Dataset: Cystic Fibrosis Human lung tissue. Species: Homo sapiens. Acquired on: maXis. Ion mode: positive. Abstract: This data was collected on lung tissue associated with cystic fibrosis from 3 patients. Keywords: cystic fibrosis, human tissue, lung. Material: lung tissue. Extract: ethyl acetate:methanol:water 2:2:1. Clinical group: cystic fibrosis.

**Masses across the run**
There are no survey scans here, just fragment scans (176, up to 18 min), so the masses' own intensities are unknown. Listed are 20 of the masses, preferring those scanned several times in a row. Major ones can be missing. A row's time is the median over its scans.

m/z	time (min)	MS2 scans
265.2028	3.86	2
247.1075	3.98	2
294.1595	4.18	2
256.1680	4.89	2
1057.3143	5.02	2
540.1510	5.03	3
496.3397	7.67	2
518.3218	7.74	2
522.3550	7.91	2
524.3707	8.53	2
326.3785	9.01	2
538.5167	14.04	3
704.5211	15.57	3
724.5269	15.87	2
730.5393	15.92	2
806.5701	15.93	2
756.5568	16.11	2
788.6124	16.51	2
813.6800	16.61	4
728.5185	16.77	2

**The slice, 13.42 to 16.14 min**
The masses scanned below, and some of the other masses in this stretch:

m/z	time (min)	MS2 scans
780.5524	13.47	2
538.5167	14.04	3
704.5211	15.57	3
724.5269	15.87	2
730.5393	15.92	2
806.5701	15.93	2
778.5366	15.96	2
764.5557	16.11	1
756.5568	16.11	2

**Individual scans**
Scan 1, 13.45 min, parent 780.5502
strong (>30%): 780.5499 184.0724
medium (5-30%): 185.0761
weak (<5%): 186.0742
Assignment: Ion C44H79NO8P+, likely [M+H]+ of C44H78NO8P; structure open. Estimated probability 0.97. Likely class: Glycerophospholipids.

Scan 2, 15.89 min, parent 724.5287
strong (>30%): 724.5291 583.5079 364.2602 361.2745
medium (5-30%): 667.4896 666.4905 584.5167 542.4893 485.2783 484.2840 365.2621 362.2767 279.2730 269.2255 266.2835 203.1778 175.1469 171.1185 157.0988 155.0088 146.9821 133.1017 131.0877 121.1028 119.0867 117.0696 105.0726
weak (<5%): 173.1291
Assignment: Ion C41H75NO7P+, likely [M+H]+ of C41H74NO7P; structure open. Estimated probability 0.95. Likely class: Glycerophospholipids.
Annotated peaks: 724.5291 = C41H75NO7P+ (precursor); 584.5167 = C35H71NO3P+ loss of C6H4O4; 583.5079 = C39H67O3+ loss of C2H8NO4P; 484.2840 = C25H43NO6P+; 364.2602 = C18H39NO4P+; 361.2745 = C23H37O3+; 269.2255 = C20H29+; 266.2835 = C18H36N+; 203.1778 = C15H23+; 175.1469 = C13H19+; 133.1017 = C10H13+; 117.0696 = C9H9+

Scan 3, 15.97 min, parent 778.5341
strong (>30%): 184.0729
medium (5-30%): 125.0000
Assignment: Lipid: PC 36:6 (C44H76NO8P, [M+H]+).

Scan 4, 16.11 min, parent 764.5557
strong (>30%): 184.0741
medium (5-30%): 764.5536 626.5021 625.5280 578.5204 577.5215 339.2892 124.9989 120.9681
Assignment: Level 3: PC O-36:6 | C44H78NO7P | [M+H]+.
Annotated peaks: 764.5536 = C44H79NO7P+ (precursor); 339.2892 = C21H39O3+; 120.9681 = C2H2O4P+

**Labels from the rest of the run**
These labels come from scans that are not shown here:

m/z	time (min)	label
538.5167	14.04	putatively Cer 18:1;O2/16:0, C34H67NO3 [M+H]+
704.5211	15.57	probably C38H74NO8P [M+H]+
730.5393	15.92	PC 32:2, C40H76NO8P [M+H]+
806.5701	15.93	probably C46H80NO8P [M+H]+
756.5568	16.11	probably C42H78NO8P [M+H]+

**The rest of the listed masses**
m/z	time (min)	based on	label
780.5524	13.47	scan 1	probably C44H78NO8P [M+H]+
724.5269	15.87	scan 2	probably C41H74NO7P [M+H]+
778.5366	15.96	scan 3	PC 36:6, C44H76NO8P [M+H]+
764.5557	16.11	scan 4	PC O-36:6, C44H78NO7P [M+H]+